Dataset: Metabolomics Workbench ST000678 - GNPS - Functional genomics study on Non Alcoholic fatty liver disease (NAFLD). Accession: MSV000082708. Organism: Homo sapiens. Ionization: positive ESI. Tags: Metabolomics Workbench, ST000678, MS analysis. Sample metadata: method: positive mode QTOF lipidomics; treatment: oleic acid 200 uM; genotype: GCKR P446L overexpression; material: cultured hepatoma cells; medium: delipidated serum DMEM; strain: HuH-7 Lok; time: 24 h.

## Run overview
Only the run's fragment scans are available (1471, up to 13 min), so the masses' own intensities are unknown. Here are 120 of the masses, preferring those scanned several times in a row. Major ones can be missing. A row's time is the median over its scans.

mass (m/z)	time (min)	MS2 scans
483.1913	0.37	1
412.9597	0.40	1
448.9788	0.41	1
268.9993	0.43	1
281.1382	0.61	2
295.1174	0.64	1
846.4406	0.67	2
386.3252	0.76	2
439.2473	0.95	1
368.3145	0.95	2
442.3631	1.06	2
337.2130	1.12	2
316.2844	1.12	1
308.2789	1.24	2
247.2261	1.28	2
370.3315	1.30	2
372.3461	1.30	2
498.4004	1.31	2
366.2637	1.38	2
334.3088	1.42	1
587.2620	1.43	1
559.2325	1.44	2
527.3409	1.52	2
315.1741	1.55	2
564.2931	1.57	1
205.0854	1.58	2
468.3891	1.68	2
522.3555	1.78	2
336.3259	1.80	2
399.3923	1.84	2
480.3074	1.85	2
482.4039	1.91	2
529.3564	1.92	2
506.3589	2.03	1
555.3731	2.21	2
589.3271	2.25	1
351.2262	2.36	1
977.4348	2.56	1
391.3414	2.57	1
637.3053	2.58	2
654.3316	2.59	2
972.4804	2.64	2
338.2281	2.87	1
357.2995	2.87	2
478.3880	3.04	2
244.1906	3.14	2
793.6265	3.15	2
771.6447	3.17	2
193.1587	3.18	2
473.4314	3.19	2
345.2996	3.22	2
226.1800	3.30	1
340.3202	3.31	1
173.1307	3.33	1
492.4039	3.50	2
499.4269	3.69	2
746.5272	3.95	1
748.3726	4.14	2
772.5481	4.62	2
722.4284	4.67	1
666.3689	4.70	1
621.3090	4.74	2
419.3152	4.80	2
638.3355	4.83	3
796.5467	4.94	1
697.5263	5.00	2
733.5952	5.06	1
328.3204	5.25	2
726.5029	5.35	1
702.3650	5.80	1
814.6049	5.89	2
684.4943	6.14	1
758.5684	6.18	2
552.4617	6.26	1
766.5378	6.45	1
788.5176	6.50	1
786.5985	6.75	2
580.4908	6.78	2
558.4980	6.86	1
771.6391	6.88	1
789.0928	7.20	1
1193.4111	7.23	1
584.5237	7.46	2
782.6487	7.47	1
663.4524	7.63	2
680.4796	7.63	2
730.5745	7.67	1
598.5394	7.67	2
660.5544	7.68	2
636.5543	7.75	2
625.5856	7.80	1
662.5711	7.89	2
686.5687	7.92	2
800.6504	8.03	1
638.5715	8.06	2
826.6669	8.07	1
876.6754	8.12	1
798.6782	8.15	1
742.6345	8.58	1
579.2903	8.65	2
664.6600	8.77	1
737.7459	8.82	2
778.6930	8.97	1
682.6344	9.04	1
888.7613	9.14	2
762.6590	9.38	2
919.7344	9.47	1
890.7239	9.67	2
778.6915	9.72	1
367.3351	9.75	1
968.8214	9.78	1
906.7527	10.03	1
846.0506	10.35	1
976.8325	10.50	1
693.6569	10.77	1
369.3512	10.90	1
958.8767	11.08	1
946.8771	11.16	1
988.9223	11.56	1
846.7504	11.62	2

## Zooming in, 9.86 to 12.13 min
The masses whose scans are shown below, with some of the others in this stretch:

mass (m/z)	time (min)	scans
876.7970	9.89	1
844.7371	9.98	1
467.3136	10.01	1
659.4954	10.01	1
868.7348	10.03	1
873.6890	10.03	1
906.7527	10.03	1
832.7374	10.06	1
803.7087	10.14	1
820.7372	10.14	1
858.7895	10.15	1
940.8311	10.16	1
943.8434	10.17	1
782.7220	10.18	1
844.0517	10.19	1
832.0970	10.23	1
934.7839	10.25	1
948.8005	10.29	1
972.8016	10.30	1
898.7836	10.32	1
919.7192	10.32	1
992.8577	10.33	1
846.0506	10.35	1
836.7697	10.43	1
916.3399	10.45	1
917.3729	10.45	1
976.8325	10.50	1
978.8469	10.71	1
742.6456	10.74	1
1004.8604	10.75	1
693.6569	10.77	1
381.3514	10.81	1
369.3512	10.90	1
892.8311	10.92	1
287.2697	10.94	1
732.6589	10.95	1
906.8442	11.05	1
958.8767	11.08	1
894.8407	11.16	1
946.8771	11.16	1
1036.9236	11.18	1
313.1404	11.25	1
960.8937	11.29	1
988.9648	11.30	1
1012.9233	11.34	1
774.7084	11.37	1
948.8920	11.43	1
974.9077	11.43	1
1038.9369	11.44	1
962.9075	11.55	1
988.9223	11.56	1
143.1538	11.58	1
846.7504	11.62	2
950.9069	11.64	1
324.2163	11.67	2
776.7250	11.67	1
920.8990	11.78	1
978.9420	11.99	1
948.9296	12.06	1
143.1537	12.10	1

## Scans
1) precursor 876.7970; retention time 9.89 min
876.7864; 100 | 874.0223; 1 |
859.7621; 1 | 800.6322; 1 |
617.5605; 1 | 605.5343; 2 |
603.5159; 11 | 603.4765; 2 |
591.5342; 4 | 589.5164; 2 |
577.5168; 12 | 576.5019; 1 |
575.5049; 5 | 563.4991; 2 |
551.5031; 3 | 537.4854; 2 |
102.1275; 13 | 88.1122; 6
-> Tentative composition C55H106NO6+. Confidence 0.65. Class: Glycerolipids.
Fragment ions:
m/z 605.5343 C38H71NO4+•
m/z 591.5342 C38H71O4+
m/z 589.5164 C38H69O4+
m/z 577.5168 C37H69O4+
m/z 575.5049 C37H67O4+
m/z 563.4991 C36H67O4+
m/z 551.5031 C35H67O4+
m/z 537.4854 C34H65O4+

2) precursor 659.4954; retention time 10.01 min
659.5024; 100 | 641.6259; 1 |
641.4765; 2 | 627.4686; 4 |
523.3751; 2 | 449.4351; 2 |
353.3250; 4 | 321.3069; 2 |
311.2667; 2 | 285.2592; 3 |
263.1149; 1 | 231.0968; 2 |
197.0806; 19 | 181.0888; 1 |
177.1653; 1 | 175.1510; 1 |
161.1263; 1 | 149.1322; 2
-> Mass differences fit CH4O to 627.4686. Fragments with one fitting formula: 149.1322 C11H17+. No confident formula. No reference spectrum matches.

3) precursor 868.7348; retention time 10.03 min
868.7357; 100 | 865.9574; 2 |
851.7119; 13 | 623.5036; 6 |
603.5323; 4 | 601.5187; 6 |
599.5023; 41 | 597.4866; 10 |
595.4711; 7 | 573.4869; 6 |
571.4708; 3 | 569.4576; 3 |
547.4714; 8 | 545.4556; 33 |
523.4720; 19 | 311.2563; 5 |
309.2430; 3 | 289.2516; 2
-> Level 3: TG 52:6 | C55H94O6 | [M+NH4]+.
Fragment ions:
m/z 868.7357 C55H98NO6+ (precursor)
m/z 851.7119 C55H95O6+ (loss of NH3)
m/z 623.5036 C41H67O4+
m/z 603.5323 C39H71O4+
m/z 601.5187 C39H69O4+
m/z 599.5023 C39H67O4+
m/z 597.4866 C39H65O4+
m/z 595.4711 C39H63O4+
m/z 573.4869 C37H65O4+
m/z 571.4708 C37H63O4+
m/z 569.4576 C37H61O4+
m/z 547.4714 C35H63O4+
m/z 545.4556 C35H61O4+
m/z 523.4720 C33H63O4+
m/z 311.2563 C19H35O3+
m/z 309.2430 C19H33O3+
m/z 289.2516 C20H33O+

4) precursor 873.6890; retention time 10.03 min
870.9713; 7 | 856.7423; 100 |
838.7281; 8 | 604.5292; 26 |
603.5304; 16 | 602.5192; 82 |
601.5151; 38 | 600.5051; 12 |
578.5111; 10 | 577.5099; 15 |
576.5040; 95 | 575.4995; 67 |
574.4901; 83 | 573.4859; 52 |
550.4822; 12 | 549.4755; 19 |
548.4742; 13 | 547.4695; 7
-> Elutes with scan 3, and together they fit one molecule, C55H94O6, as [M+NH4]+ there and [M+Na]+ here. So this ion is probably C55H94NaO6+.

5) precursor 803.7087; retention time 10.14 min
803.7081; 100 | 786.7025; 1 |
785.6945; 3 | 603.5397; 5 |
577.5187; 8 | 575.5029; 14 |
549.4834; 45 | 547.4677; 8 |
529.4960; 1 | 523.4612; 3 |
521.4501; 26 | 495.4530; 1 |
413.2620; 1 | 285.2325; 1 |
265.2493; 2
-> Tentative composition C51H95O6+.
Fragment ions:
m/z 803.7081 C51H95O6+ (precursor)
m/z 577.5187 C37H69O4+
m/z 575.5029 C37H67O4+
m/z 549.4834 C35H65O4+
m/z 547.4677 C35H63O4+

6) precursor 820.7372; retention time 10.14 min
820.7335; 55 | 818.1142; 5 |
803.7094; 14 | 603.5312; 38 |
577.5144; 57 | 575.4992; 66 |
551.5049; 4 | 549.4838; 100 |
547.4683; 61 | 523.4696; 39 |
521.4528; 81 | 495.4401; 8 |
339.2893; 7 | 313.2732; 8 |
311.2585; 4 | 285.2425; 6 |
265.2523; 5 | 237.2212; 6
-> [M+NH4]+ of TG 48:2, C51H94O6 (rule-based lipid annotation).
Fragment ions:
m/z 820.7335 C51H98NO6+ (precursor)
m/z 803.7094 C51H95O6+ (loss of NH3)
m/z 603.5312 C39H71O4+
m/z 577.5144 C37H69O4+
m/z 575.4992 C37H67O4+
m/z 551.5049 C35H67O4+
m/z 549.4838 C35H65O4+
m/z 547.4683 C35H63O4+
m/z 523.4696 C33H63O4+
m/z 521.4528 C33H61O4+
m/z 495.4401 C31H59O4+
m/z 339.2893 C21H39O3+
m/z 313.2732 C19H37O3+
m/z 311.2585 C19H35O3+
m/z 285.2425 C17H33O3+
m/z 265.2523 C18H33O+
m/z 237.2212 C16H29O+

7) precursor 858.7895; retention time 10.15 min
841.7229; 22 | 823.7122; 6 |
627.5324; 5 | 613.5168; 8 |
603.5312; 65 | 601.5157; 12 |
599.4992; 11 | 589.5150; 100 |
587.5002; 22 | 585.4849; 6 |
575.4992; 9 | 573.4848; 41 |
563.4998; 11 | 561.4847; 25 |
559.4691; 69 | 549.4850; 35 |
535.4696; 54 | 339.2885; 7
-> Tentative composition C55H104NO5+.
Fragment ions:
m/z 603.5312 C39H71O4+
m/z 601.5157 C39H69O4+
m/z 589.5150 C38H69O4+
m/z 587.5002 C38H67O4+
m/z 575.4992 C37H67O4+
m/z 573.4848 C37H65O4+
m/z 563.4998 C36H67O4+
m/z 561.4847 C36H65O4+
m/z 559.4691 C36H63O4+
m/z 549.4850 C35H65O4+
m/z 535.4696 C34H63O4+
m/z 339.2885 C21H39O3+

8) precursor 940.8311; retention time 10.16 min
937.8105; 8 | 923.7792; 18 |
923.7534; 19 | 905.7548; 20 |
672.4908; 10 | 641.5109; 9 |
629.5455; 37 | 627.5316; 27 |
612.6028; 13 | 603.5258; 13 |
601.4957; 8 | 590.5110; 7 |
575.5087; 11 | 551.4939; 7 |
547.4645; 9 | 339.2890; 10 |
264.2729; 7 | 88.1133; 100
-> Ion formula C60H110NO6+; adduct and structure open. A better scan would help confirm this.

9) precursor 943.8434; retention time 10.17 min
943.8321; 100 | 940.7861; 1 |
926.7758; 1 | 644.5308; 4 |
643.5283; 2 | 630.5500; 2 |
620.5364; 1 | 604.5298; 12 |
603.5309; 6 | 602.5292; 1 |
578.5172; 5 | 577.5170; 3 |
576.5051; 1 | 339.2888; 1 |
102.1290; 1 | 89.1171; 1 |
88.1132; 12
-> Tentative composition C59H111N2O6+. Another ion of the same compound would help confirm this. Confidence 0.76.
Fragment ions:
m/z 943.8321 C59H111N2O6+ (precursor)
m/z 643.5283 C41H71O5+
m/z 604.5298 C38H70NO4+
m/z 339.2888 C21H39O3+

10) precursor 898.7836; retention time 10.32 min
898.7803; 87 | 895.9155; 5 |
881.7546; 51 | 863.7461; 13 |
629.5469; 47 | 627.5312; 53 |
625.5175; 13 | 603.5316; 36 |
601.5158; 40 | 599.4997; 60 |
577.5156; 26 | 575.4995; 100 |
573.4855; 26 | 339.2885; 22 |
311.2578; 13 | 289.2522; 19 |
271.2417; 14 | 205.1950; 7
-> [M+NH4]+ of TG 54:5, C57H100O6 (rule-based lipid annotation).
Fragment ions:
m/z 898.7803 C57H104NO6+ (precursor)
m/z 881.7546 C57H101O6+ (loss of NH3)
m/z 863.7461 C57H99O5+ (loss of H2O + NH3)
m/z 629.5469 C41H73O4+
m/z 627.5312 C41H71O4+
m/z 625.5175 C41H69O4+
m/z 603.5316 C39H71O4+
m/z 601.5158 C39H69O4+
m/z 599.4997 C39H67O4+
m/z 577.5156 C37H69O4+
m/z 575.4995 C37H67O4+
m/z 573.4855 C37H65O4+
m/z 339.2885 C21H39O3+
m/z 311.2578 C19H35O3+
m/z 289.2522 C20H33O+
m/z 271.2417 C20H31+
m/z 205.1950 C15H25+

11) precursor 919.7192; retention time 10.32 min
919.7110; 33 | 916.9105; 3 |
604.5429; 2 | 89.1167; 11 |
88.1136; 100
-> Comes out with scan 10, and the two masses fit one molecule, C57H100O6, as [M+NH4]+ there and [M+K]+ here. That would make the ion C57H100KO6+.

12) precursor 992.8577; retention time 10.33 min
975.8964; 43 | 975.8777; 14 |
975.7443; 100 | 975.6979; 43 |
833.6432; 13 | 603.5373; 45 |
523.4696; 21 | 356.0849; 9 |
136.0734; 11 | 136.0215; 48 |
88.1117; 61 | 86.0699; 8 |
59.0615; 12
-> Tentative composition C64H114NO6+. A better scan would help confirm this.

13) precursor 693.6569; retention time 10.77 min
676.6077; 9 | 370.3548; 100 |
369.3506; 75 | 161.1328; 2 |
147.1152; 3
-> Tentative composition C48H85O2+.

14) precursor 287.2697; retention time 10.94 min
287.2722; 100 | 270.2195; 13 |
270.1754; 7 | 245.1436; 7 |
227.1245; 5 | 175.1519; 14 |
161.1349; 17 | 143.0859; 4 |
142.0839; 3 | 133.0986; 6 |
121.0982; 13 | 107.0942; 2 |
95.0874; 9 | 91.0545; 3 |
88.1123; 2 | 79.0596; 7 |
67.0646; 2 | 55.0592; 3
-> Fragments with one fitting formula: 88.1123 C5H14N+. No confident formula. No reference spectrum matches.

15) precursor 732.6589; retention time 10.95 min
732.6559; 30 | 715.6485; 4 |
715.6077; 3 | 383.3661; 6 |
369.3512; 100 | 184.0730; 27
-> Tentatively the lipid CE 23:4 (C50H82O2, [M+NH4]+). Confidence 0.61.
Fragment ions:
m/z 732.6559 C50H86NO2+ (precursor)
m/z 383.3661 C28H47+
m/z 369.3512 C27H45+

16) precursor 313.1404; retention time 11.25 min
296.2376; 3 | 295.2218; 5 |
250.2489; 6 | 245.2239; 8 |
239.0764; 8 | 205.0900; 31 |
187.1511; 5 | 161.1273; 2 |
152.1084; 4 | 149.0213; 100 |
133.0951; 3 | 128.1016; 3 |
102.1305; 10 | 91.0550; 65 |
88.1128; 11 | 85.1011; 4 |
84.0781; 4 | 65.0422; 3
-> Fragments with one fitting formula: 91.0550 C7H7+, 88.1128 C5H14N+. Often a marker: 91.0550 (benzyl or tropylium); isomers are possible. No confident formula. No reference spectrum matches.

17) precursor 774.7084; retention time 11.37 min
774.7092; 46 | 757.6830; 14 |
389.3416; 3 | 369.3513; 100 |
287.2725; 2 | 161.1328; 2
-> Tentatively the lipid CE 26:4 (C53H88O2, [M+NH4]+). Confidence 0.65.
Fragment ions:
m/z 774.7092 C53H92NO2+ (precursor)
m/z 757.6830 C53H89O2+ (loss of NH3)
m/z 369.3513 C27H45+

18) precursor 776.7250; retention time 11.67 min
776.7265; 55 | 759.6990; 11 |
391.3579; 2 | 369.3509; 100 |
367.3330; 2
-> Tentatively the lipid CE 26:3 (C53H90O2, [M+NH4]+). Confidence 0.71.
Fragment ions:
m/z 776.7265 C53H94NO2+ (precursor)
m/z 759.6990 C53H91O2+ (loss of NH3)
m/z 369.3509 C27H45+

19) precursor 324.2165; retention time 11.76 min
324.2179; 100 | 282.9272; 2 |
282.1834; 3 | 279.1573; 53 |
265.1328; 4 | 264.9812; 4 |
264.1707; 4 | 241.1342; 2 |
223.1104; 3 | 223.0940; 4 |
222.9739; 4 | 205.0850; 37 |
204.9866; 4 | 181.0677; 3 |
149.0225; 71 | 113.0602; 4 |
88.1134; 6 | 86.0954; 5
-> Ion formula C18H30NO4+; adduct and structure open. A better scan would help confirm this. Confidence 0.93.
Fragment ions:
m/z 324.2179 C18H30NO4+ (precursor)
m/z 279.1573 C16H23O4+ (loss of C2H7N)
m/z 149.0225 C8H5O3+
m/z 113.0602 C6H9O2+
m/z 86.0954 C5H12N+

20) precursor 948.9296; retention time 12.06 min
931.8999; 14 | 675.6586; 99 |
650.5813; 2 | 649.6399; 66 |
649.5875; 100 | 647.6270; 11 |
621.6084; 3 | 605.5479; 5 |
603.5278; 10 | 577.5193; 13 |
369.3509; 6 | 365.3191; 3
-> Tentative composition C61H122NO5+. A better scan would help confirm this.

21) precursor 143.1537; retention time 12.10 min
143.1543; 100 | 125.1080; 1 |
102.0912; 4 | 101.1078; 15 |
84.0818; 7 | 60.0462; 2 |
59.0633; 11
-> C8H19N2+; most likely C8H18N2 as [M+H]+. No structure assigned.

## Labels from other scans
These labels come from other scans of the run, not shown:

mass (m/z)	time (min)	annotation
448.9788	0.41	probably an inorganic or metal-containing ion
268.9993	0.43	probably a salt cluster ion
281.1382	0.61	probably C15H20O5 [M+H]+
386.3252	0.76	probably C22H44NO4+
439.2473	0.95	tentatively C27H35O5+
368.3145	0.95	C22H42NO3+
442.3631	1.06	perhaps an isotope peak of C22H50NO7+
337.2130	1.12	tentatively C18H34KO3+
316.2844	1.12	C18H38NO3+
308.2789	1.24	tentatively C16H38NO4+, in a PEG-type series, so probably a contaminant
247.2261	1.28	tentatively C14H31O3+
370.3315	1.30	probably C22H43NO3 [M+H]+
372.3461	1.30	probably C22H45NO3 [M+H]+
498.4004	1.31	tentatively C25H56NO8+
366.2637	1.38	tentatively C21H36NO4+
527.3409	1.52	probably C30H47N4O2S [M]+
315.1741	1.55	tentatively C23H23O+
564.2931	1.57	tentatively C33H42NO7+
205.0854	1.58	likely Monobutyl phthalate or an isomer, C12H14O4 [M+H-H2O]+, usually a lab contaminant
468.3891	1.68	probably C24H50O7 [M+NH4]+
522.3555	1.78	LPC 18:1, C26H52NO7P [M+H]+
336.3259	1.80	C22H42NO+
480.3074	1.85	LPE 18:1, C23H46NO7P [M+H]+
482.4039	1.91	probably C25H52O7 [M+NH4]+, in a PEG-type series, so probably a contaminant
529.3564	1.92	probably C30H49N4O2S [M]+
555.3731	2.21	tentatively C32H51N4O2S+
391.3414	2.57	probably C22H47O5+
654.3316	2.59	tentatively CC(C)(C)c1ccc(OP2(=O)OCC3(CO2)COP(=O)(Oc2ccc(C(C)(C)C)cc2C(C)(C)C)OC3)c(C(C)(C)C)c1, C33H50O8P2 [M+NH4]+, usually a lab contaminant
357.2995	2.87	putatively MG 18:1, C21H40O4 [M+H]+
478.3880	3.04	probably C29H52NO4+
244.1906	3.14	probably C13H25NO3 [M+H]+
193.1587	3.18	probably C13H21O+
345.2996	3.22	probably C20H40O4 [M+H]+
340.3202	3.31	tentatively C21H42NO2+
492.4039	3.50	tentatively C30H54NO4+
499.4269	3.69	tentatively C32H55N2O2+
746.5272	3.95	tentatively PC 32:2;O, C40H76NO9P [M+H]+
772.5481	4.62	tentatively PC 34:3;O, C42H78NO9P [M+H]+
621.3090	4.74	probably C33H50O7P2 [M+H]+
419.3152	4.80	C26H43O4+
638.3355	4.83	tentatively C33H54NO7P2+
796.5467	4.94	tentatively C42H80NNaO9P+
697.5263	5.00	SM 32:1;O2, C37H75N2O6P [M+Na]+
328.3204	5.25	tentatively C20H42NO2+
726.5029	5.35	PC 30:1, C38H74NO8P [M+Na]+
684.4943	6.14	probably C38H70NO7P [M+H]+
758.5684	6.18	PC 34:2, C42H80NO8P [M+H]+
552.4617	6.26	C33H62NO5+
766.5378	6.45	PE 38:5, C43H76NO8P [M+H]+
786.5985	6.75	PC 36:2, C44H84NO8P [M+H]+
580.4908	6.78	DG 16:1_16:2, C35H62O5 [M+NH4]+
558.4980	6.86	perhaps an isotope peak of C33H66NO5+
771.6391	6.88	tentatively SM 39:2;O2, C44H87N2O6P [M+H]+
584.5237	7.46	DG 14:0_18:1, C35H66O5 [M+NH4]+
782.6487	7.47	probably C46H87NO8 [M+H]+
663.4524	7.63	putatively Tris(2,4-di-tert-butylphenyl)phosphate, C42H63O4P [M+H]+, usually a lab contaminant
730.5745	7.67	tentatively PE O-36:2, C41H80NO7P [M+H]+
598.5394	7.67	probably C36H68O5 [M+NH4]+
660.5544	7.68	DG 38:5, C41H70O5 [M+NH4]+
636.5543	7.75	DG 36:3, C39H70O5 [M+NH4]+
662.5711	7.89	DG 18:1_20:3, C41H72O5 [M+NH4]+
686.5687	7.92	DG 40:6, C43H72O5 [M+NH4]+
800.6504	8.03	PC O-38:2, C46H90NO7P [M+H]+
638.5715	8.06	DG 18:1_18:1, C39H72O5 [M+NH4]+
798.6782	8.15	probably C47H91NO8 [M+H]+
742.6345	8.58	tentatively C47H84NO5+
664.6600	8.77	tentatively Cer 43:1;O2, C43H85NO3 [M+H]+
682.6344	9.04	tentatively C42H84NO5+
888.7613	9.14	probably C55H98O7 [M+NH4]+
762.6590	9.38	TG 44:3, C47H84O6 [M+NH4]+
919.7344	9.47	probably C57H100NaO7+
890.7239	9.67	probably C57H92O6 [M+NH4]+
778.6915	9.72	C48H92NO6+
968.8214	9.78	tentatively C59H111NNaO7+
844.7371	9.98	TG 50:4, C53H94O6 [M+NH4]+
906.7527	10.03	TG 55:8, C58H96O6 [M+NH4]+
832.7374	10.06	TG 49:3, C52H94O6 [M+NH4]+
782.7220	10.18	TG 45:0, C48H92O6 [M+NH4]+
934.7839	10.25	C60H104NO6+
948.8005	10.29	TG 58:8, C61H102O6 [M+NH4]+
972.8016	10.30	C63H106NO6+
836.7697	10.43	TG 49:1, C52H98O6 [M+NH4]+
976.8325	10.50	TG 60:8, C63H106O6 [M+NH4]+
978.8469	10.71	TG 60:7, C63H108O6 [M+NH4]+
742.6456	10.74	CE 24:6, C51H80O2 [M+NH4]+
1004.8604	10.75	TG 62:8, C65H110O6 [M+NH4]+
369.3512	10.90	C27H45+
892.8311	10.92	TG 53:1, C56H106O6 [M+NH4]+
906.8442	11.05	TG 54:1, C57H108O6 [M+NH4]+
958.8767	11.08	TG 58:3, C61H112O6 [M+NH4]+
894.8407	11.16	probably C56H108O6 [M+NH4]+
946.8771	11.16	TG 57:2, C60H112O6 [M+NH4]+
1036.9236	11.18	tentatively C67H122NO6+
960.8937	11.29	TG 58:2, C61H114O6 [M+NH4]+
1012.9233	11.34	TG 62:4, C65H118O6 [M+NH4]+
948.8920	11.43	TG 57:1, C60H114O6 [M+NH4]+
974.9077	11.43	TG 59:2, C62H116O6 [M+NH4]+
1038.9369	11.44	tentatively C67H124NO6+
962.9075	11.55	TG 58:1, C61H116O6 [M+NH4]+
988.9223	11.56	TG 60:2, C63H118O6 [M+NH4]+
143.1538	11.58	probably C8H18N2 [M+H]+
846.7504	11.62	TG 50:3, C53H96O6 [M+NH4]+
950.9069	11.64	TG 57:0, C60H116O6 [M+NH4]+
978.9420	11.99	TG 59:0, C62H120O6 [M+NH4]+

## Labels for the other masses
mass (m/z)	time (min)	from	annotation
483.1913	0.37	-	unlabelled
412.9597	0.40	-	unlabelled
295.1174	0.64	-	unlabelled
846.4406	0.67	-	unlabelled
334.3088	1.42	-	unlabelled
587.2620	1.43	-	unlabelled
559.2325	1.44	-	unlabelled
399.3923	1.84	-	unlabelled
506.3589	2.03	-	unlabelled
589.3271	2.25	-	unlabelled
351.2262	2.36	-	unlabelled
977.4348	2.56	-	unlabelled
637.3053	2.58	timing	probably [M+H]+ of the molecule that gives 654.3316 (C33H50O8P2), usually a lab contaminant
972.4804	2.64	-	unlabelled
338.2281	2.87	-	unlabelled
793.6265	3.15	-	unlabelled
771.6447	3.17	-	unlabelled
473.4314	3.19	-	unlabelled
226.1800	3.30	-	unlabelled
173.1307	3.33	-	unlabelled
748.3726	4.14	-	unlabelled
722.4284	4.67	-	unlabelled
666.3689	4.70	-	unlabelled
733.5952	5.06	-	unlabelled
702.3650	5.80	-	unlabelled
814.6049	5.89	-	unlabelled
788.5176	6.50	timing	probably [M+Na]+ of the molecule that gives 766.5378 (PE 38:5)
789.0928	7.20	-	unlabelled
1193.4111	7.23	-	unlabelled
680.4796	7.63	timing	probably [M+NH4]+ of the molecule that gives 663.4524 (putatively Tris(2,4-di-tert-butylphenyl)phosphate), usually a lab contaminant
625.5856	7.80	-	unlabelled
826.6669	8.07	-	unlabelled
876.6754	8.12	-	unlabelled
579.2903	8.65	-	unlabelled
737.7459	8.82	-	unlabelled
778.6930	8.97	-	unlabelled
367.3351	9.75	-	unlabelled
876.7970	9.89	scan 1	tentatively C55H106NO6+
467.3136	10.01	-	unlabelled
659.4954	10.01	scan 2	unlabelled
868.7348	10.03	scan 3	TG 52:6, C55H94O6 [M+NH4]+
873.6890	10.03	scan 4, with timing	probably [M+Na]+ of the molecule that gives 868.7348 (TG 52:6)
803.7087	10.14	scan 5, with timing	probably [M+H]+ of the molecule that gives 820.7372 (TG 48:2)
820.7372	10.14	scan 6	TG 48:2, C51H94O6 [M+NH4]+
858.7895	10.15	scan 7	tentatively C55H104NO5+
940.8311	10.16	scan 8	probably C60H110NO6+
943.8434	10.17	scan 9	tentatively C59H111N2O6+
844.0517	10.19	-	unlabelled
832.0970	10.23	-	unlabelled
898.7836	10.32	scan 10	TG 54:5, C57H100O6 [M+NH4]+
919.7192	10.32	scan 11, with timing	probably [M+K]+ of the molecule that gives 898.7836 (TG 54:5)
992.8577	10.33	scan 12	tentatively C64H114NO6+
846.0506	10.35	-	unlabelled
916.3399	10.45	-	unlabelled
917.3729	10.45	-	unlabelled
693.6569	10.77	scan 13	tentatively C48H85O2+
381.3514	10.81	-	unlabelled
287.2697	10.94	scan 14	unlabelled
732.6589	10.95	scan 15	tentatively CE 23:4, C50H82O2 [M+NH4]+
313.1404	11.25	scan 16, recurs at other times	unlabelled (perhaps background, or a peak's tail)
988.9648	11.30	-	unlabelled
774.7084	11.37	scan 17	tentatively CE 26:4, C53H88O2 [M+NH4]+
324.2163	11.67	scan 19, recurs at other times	probably C18H30NO4+ (perhaps background, or a peak's tail)
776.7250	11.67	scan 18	tentatively CE 26:3, C53H90O2 [M+NH4]+
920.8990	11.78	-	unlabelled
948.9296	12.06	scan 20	tentatively C61H122NO5+
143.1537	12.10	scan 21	probably C8H18N2 [M+H]+

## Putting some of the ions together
- At 2.59 min, 2 masses probably come from one molecule, tentatively CC(C)(C)c1ccc(OP2(=O)OCC3(CO2)COP(=O)(Oc2ccc(C(C)(C)C)cc2C(C)(C)C)OC3)c(C(C)(C)C)c1 (C33H50O8P2), usually a lab contaminant: 654.3316 [M+NH4]+ and 637.3053 [M+H]+.
- At 6.45 min, 2 masses probably come from one molecule, PE 38:5 (C43H76NO8P): 766.5378 [M+H]+ and 788.5176 [M+Na]+.
- At 7.63 min, 2 masses probably come from one molecule, putatively Tris(2,4-di-tert-butylphenyl)phosphate (C42H63O4P), usually a lab contaminant: 663.4524 [M+H]+ and 680.4796 [M+NH4]+.
- At 10.03 min, 2 masses probably come from one molecule, TG 52:6 (C55H94O6): 868.7348 [M+NH4]+ and 873.6890 [M+Na]+.
- At 10.14 min, 2 masses probably come from one molecule, TG 48:2 (C51H94O6): 820.7372 [M+NH4]+ and 803.7087 [M+H]+.
- At 10.32 min, 2 masses probably come from one molecule, TG 54:5 (C57H100O6): 898.7836 [M+NH4]+ and 919.7192 [M+K]+.